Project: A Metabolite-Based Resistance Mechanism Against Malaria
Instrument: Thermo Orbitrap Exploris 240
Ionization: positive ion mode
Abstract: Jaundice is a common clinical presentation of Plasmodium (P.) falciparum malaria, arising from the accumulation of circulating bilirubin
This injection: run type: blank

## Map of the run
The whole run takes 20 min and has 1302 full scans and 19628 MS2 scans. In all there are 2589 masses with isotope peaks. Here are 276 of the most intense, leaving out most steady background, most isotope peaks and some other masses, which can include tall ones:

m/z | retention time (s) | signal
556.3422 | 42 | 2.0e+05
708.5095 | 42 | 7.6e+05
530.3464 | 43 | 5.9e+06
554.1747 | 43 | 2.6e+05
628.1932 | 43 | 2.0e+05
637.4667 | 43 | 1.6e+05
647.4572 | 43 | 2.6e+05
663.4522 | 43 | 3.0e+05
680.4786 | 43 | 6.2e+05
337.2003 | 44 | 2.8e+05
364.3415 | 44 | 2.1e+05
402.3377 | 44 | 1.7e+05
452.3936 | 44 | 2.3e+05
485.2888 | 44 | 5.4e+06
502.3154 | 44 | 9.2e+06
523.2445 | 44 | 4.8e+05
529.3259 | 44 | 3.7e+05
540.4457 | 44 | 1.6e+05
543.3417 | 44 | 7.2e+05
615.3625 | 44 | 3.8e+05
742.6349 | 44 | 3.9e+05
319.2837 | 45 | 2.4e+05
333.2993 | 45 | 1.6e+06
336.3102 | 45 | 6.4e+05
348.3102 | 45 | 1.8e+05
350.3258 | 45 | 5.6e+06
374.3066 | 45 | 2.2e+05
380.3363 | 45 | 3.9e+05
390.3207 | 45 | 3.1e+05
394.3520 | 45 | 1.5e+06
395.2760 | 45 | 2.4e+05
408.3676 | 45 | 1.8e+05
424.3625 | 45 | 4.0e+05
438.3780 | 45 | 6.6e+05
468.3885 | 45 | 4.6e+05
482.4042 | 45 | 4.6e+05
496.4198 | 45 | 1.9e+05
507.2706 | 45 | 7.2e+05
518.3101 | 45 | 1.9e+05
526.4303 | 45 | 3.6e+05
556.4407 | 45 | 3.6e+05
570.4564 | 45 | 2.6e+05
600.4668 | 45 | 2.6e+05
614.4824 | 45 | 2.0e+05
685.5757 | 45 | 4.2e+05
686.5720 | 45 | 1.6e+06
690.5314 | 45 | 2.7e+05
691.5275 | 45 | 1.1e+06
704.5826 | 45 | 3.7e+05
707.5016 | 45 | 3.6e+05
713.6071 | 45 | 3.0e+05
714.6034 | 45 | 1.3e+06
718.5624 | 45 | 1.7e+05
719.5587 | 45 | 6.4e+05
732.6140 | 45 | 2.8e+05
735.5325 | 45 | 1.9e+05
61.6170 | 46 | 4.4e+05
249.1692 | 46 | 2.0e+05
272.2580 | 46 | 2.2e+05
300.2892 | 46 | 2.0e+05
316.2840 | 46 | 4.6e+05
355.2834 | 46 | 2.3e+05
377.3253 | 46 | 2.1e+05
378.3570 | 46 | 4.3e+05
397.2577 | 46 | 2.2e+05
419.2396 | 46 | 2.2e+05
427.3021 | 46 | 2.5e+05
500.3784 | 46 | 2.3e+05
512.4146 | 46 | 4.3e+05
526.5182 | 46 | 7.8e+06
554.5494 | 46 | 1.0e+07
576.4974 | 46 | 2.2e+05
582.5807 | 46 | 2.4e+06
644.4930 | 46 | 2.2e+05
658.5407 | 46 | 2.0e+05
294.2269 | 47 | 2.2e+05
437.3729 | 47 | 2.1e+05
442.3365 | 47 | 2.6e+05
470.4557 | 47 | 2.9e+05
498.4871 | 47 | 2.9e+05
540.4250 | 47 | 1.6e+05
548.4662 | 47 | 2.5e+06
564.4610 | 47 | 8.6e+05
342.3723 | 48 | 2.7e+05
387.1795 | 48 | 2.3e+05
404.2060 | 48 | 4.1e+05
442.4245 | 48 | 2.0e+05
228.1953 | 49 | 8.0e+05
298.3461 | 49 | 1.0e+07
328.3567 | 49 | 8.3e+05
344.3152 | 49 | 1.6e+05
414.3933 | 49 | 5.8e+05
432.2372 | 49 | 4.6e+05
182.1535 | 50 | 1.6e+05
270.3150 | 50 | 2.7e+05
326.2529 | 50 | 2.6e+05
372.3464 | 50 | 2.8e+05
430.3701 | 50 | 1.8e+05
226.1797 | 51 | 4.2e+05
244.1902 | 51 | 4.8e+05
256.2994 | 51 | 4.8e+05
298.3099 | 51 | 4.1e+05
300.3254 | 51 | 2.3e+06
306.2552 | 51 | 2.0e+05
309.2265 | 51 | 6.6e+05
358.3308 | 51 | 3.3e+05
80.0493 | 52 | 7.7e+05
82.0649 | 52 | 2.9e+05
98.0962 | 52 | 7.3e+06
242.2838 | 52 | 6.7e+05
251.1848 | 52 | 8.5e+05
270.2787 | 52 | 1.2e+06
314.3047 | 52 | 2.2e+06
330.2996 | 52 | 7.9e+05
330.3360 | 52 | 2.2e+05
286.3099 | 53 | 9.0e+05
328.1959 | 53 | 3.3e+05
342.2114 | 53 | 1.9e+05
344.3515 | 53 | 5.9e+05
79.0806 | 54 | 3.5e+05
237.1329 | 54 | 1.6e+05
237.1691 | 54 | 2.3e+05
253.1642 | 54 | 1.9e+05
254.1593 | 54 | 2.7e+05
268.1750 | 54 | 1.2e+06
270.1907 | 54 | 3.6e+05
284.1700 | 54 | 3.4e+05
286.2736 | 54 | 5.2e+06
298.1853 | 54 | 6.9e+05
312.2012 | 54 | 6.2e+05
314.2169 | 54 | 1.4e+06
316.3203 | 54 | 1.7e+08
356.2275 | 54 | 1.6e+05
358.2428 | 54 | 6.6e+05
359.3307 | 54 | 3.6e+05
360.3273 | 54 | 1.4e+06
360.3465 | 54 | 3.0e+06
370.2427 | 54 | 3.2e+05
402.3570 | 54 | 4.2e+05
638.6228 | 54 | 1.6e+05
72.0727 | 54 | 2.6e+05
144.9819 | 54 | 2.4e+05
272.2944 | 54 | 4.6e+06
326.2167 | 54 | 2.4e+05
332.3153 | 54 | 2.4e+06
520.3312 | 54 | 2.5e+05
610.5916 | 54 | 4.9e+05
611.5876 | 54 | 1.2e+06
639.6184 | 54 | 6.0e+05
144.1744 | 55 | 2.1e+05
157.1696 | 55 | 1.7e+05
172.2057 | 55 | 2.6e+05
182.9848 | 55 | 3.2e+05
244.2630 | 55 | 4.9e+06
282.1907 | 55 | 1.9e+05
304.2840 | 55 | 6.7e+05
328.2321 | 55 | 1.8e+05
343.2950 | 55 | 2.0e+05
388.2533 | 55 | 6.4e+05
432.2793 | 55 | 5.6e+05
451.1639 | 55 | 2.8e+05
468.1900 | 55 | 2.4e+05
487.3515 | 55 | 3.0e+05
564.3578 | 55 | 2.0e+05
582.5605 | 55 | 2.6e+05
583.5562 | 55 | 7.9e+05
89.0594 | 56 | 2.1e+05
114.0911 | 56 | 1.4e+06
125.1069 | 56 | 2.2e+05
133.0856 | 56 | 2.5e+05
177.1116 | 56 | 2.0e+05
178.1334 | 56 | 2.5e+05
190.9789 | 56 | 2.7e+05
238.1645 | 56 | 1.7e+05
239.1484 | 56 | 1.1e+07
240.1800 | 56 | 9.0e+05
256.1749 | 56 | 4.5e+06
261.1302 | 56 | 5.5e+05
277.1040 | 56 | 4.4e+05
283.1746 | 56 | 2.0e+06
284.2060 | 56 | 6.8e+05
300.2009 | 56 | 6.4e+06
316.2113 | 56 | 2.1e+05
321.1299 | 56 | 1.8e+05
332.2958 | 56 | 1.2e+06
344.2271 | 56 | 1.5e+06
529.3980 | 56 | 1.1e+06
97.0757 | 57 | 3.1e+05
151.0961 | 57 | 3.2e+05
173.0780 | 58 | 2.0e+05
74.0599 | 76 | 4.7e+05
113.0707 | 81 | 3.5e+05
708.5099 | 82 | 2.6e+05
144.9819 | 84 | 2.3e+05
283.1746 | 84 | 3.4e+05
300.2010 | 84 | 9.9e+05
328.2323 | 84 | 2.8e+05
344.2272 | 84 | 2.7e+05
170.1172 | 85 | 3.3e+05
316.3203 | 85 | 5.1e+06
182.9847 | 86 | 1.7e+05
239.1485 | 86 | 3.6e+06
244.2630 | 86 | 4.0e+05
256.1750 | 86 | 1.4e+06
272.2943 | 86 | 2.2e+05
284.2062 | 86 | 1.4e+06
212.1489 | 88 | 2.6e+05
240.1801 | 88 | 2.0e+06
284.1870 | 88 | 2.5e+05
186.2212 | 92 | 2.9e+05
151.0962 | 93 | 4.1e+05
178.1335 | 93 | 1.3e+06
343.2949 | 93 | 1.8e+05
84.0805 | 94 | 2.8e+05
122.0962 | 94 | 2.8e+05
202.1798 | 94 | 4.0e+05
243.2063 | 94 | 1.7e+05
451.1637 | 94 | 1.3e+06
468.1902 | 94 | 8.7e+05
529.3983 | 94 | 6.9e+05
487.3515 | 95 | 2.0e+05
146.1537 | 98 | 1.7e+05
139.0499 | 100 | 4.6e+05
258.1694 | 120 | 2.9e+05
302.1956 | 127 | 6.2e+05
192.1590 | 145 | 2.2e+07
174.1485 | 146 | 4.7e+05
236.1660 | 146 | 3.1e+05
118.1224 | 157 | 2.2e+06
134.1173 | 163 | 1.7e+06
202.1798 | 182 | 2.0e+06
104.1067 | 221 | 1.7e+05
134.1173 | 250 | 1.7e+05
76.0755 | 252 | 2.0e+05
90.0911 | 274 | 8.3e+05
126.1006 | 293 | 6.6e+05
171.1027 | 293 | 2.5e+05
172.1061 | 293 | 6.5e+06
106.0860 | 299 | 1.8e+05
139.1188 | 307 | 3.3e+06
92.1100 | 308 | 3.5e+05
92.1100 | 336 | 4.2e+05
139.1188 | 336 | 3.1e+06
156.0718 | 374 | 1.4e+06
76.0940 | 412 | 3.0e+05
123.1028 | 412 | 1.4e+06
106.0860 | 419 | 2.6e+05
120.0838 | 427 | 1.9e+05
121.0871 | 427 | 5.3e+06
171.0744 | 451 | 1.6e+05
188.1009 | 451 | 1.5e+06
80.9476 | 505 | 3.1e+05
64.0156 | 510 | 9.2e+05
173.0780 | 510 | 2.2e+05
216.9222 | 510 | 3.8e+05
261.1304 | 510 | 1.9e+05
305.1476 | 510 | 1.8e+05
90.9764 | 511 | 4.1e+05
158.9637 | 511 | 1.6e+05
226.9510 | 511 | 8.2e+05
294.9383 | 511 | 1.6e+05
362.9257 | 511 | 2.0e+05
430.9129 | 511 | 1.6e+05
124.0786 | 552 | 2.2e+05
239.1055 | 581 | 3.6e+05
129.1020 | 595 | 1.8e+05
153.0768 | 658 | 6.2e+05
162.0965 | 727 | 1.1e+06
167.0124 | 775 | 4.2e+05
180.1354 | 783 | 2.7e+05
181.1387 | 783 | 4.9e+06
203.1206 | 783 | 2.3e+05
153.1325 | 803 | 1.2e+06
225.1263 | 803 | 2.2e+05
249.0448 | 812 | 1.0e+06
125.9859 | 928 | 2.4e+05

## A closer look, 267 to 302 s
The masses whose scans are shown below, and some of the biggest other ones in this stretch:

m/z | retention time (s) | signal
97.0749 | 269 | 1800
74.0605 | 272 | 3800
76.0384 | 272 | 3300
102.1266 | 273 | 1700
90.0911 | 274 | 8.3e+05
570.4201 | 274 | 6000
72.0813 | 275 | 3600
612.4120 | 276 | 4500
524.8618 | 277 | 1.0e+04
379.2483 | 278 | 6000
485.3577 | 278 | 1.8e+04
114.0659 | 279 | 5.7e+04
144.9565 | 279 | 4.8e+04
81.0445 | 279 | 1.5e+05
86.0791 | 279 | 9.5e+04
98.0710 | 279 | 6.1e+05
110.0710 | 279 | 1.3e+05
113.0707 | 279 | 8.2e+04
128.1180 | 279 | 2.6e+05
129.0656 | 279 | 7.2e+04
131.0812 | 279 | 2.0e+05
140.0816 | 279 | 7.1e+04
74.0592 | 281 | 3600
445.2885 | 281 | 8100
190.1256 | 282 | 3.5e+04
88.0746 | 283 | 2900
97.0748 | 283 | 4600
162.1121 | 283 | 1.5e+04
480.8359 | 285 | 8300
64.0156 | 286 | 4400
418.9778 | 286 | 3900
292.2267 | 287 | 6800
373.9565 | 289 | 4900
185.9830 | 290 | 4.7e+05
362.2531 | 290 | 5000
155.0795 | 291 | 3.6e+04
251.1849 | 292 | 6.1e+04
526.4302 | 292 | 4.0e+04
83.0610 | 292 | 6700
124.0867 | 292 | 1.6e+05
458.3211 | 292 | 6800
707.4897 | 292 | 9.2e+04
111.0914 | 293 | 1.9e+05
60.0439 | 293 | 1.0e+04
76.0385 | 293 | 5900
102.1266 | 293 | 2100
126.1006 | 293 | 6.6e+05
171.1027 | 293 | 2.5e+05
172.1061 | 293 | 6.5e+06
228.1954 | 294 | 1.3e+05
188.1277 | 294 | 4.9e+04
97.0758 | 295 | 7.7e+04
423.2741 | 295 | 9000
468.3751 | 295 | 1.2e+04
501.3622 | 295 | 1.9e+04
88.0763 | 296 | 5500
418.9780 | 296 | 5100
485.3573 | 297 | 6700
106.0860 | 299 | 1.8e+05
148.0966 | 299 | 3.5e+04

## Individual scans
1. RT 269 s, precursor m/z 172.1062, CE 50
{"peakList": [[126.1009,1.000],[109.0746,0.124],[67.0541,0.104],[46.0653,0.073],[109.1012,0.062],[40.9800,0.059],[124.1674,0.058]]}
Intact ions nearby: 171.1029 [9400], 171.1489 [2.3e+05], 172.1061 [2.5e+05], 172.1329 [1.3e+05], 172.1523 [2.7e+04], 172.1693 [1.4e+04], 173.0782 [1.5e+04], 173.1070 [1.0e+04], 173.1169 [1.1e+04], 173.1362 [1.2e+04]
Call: Mass differences fit CH2O2 to 126.1009.

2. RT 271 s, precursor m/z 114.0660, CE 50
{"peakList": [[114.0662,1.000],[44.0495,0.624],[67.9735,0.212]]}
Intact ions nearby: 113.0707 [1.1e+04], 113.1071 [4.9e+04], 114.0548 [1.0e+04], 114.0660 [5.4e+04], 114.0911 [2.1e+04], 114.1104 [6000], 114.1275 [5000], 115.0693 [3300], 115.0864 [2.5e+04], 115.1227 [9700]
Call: Likely formula C4H7N3O ([M+H]+, ion C4H8N3O+). A better scan would help confirm this. Confidence 0.78.
Possible structures for C4H7N3O [M+H]+ (probability):
- Creatinine, CN1CC(=O)NC1=N (33%)
- none of these (67%)
Peak assignments:
- 114.0662 C4H8N3O+ precursor
- 44.0495 C2H6N+

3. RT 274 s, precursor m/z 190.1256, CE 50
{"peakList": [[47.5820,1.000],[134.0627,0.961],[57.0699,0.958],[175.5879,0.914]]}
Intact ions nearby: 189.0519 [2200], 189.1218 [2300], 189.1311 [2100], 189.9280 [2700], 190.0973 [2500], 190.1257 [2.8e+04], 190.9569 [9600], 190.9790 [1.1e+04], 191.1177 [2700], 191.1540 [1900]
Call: Ion formula C9H20NOS+; adduct and structure open. Confidence 0.98.
Peak assignments:
- 134.0627 C5H12NOS+
- 57.0699 C4H9+

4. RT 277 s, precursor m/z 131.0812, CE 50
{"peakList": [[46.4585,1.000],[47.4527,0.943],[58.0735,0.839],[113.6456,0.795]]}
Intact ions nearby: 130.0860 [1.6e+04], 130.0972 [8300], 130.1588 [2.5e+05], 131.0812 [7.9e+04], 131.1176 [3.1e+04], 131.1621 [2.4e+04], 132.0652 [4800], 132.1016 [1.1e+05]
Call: Tentative composition C5H11N2O2+. A better scan would help confirm this.

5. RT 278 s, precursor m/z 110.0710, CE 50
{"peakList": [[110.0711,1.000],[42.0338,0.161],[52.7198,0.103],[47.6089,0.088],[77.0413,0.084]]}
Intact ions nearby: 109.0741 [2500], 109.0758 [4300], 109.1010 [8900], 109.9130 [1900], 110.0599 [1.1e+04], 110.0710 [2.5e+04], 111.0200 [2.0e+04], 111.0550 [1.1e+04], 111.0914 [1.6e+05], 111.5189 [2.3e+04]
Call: Ion formula C5H8N3+; adduct and structure open. A better scan would help confirm this.

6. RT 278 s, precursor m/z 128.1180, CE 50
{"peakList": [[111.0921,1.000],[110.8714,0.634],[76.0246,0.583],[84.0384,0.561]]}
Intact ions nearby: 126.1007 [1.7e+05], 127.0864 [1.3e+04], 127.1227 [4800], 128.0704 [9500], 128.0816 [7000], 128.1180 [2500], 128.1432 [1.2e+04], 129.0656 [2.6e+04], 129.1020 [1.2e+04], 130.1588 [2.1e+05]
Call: Likely formula C6H13N3 ([M+H]+, ion C6H14N3+). The spectrum may be mixed.

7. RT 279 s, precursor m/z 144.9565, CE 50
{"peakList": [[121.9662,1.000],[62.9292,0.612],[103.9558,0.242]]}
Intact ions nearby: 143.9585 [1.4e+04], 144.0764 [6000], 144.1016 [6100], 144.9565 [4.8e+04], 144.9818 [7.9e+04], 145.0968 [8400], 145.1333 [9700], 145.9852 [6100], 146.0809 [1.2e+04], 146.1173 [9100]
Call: Likely inorganic or metal-containing ion. Confidence 0.80. The spectrum may be mixed.

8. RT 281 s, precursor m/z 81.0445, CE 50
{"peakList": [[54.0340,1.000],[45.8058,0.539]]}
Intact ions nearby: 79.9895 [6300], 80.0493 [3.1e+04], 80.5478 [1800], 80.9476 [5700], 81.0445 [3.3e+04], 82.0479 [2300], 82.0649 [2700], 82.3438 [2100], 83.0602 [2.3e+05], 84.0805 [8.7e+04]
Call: Likely formula C4H4N2 ([M+H]+, ion C4H5N2+). A better scan would help confirm this. Confidence 0.83.
Possible structures for C4H4N2 [M+H]+ (probability):
- Pyrazine, c1cnccn1 (24%)
- Succinonitrile, N#CCCC#N (4%)
- Pyrimidine, c1cncnc1 (4%)
- Pyridazine, c1ccnnc1 (4%)
- none of these (64%)
Peak assignments:
- 54.0340 C3H4N+

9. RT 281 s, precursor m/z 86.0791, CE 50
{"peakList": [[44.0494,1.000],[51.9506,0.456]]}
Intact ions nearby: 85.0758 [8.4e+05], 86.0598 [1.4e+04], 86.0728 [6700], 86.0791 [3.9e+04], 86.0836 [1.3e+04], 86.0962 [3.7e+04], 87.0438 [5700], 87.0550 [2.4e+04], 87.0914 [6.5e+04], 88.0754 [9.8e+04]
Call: Likely formula C4H8N2 ([M+H]+, ion C4H9N2+). What was isolated is the M+1 isotope of that ion. Confidence 0.82. The spectrum may be mixed.

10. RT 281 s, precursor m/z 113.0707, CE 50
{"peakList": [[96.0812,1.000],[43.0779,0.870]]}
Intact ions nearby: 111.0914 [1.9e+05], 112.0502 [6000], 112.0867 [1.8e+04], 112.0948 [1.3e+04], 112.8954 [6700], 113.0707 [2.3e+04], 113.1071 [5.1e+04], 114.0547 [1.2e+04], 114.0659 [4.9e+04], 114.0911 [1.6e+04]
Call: Tentative composition C5H9N2O+. Another ion of the same compound would help confirm this. The spectrum may be mixed.

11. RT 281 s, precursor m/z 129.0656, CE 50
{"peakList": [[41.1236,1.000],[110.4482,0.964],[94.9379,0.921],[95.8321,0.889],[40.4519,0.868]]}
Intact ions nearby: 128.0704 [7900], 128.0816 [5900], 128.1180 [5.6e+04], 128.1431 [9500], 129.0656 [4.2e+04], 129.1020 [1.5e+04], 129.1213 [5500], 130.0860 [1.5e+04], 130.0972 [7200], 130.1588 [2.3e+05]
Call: Ion formula C5H9N2O2+; adduct and structure open. A better scan would help confirm this. Much of the strong signal is not assigned to this ion.

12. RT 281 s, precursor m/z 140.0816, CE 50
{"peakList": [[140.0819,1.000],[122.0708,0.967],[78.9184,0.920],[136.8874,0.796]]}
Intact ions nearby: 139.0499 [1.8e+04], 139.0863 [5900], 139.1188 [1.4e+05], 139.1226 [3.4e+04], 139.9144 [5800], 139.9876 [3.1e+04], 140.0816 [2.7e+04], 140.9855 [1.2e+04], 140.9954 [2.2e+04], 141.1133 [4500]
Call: Likely formula C6H9N3O ([M+H]+, ion C6H10N3O+). The spectrum may be mixed.

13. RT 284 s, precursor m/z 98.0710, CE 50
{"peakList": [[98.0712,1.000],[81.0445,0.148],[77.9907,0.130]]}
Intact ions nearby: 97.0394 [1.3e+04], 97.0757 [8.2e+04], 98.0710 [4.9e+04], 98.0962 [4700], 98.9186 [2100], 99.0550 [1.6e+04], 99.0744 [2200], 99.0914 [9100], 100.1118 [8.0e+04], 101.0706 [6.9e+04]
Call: Likely formula C4H7N3 ([M+H]+, ion C4H8N3+). A better scan would help confirm this. Confidence 0.79.
Peak assignments:
- 98.0712 C4H8N3+ precursor
- 81.0445 C4H5N2+

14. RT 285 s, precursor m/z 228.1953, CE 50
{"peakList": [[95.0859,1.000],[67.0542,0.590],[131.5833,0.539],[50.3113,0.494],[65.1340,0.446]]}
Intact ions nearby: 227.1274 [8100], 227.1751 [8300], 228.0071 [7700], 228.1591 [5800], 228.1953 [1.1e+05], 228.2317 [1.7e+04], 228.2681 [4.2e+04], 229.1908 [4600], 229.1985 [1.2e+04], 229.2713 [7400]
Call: Ion formula C13H26NO2+; adduct and structure open. Confidence 1.00.
Peak assignments:
- 95.0859 C7H11+
- 67.0542 C5H7+

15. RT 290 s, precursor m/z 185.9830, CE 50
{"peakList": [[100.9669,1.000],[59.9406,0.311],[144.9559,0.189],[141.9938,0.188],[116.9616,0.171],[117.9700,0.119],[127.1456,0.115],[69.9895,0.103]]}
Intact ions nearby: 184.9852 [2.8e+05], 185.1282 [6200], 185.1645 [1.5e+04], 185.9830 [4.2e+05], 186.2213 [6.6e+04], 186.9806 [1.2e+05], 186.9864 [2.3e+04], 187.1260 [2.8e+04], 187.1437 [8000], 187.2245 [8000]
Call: Likely inorganic or metal-containing ion. Confidence 0.80.

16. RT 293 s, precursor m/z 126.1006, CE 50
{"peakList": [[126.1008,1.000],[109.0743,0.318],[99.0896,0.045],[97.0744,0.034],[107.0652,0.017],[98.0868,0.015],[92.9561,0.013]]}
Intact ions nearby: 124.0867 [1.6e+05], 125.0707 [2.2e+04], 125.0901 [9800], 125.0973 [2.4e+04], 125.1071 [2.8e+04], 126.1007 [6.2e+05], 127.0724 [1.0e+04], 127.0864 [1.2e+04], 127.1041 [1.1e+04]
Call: Mass differences fit NH3 to 109.0743, HCN to 99.0896.

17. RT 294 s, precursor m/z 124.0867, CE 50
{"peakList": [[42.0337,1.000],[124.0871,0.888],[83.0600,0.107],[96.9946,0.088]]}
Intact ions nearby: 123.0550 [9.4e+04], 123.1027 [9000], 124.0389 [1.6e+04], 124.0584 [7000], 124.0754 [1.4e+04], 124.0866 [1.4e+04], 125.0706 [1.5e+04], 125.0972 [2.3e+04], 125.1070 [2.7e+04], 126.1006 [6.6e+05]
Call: Likely formula C6H9N3 ([M+H]+, ion C6H10N3+). Confidence 0.77. The spectrum may be mixed.
Possible structures for C6H9N3 [M+H]+ (probability):
- 3,3'-Iminobispropanenitrile, N#CCCNCCC#N (26%)
- 2,5-dimethylpyrimidin-4-amine, Cc1ncc(C)c(N)n1 (6%)
- none of these (68%)
Peak assignments:
- 124.0871 C6H10N3+ precursor
- 83.0600 C4H7N2+
- 42.0337 C2H4N+

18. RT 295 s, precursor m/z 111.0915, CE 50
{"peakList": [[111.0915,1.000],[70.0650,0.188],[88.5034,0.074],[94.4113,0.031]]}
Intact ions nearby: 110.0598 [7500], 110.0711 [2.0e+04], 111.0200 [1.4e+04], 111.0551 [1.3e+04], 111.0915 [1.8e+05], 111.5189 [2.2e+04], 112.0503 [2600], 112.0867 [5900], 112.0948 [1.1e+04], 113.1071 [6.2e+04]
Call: Ion formula C6H11N2+; adduct and structure open. A better scan would help confirm this. Confidence 0.97.
Peak assignments:
- 111.0915 C6H11N2+ precursor
- 70.0650 C4H8N+

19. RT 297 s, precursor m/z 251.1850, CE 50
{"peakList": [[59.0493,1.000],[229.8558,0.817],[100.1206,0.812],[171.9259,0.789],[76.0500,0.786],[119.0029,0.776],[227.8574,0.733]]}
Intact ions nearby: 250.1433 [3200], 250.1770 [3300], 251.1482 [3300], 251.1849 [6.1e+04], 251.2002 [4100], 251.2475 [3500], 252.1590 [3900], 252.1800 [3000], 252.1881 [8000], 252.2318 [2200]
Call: Tentative composition C12H27O5+. A better scan would help confirm this. Much of the strong signal is not assigned to this ion.

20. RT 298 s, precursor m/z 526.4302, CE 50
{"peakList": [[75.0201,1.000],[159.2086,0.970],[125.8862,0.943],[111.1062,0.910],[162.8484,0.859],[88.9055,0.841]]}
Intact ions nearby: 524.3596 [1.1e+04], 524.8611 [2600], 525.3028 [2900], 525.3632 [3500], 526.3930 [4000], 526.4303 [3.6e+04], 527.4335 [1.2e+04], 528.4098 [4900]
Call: Tentative composition C27H60NO8+. A better scan would help confirm this. Much of the strong signal is not assigned to this ion.

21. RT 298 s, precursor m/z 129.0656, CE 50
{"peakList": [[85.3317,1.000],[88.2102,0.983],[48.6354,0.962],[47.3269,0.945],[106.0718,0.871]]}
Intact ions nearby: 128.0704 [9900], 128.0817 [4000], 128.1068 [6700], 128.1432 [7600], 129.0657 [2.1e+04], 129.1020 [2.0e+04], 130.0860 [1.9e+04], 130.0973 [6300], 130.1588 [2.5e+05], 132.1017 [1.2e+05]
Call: Tentative composition C5H9N2O2+. Possibly formed in the source. Much of the strong signal is not assigned to this ion. The spectrum may be mixed.

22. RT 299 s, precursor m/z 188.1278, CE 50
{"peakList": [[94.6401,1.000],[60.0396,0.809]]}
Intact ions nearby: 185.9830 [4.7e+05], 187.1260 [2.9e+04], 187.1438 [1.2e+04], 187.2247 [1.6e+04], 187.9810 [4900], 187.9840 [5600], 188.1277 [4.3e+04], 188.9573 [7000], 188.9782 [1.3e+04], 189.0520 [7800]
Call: Tentative composition C9H18NO3+. A better scan would help confirm this. Much of the strong signal is not assigned to this ion.

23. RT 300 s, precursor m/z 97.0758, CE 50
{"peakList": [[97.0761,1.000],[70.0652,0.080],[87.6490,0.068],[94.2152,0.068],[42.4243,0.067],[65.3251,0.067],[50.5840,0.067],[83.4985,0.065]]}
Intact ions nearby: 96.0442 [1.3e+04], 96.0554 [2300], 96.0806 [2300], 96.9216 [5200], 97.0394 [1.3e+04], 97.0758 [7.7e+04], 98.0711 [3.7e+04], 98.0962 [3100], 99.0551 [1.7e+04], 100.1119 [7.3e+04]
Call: Tentative composition C5H9N2+. A better scan would help confirm this.

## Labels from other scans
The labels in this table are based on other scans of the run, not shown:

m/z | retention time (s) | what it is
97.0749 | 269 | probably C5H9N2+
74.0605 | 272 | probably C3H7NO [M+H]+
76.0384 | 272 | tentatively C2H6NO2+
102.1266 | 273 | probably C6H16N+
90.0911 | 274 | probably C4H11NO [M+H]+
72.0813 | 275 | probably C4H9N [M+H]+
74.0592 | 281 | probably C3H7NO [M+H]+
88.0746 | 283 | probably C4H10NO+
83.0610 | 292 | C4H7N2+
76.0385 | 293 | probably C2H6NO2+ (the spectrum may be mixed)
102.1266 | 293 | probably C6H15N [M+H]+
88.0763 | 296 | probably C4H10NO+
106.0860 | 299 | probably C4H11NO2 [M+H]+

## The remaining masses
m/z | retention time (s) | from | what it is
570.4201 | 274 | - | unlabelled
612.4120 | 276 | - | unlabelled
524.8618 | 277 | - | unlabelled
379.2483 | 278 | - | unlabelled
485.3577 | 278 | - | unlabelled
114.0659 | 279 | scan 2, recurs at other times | probably C4H7N3O [M+H]+ (perhaps background, or a peak's tail)
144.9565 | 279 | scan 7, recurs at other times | probably an inorganic or metal-containing ion (perhaps background, or a peak's tail)
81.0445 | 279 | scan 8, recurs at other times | probably C4H4N2 [M+H]+ (perhaps background, or a peak's tail)
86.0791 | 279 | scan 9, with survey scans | probably an isotope peak of 85.0758
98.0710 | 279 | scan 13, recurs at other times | probably C4H7N3 [M+H]+ (perhaps background, or a peak's tail)
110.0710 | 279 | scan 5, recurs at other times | probably C5H8N3+ (perhaps background, or a peak's tail)
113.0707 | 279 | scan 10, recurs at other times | tentatively C5H9N2O+ (the spectrum may be mixed) (perhaps background, or a peak's tail)
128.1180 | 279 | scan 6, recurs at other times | probably C6H13N3 [M+H]+ (the spectrum may be mixed) (perhaps background, or a peak's tail)
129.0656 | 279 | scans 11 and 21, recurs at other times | probably C5H9N2O2+ (the spectrum may be mixed) (perhaps background, or a peak's tail)
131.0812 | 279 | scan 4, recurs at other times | tentatively C5H11N2O2+ (perhaps background, or a peak's tail)
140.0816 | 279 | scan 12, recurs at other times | probably C6H9N3O [M+H]+ (the spectrum may be mixed) (perhaps background, or a peak's tail)
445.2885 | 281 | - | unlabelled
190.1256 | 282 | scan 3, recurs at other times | C9H20NOS+ (perhaps background, or a peak's tail)
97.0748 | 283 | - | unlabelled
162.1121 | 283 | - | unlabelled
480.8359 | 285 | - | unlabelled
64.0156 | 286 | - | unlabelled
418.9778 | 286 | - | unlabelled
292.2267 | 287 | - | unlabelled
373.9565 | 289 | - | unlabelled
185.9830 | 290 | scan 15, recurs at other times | probably an inorganic or metal-containing ion (perhaps background, or a peak's tail)
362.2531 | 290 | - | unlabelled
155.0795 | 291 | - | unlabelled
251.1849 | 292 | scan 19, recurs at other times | tentatively C12H27O5+ (the spectrum may be mixed) (perhaps background, or a peak's tail)
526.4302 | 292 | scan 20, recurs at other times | tentatively C27H60NO8+ (the spectrum may be mixed) (perhaps background, or a peak's tail)
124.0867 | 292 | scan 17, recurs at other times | probably C6H9N3 [M+H]+ (the spectrum may be mixed) (perhaps background, or a peak's tail)
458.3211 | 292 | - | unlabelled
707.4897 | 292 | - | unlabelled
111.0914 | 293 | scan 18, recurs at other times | probably C6H11N2+ (perhaps background, or a peak's tail)
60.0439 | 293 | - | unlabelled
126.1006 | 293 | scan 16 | unlabelled
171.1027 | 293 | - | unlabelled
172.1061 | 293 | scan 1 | unlabelled
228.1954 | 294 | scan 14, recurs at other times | C13H26NO2+ (perhaps background, or a peak's tail)
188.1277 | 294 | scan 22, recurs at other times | tentatively C9H18NO3+ (the spectrum may be mixed) (perhaps background, or a peak's tail)
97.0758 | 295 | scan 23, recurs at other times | tentatively C5H9N2+ (perhaps background, or a peak's tail)
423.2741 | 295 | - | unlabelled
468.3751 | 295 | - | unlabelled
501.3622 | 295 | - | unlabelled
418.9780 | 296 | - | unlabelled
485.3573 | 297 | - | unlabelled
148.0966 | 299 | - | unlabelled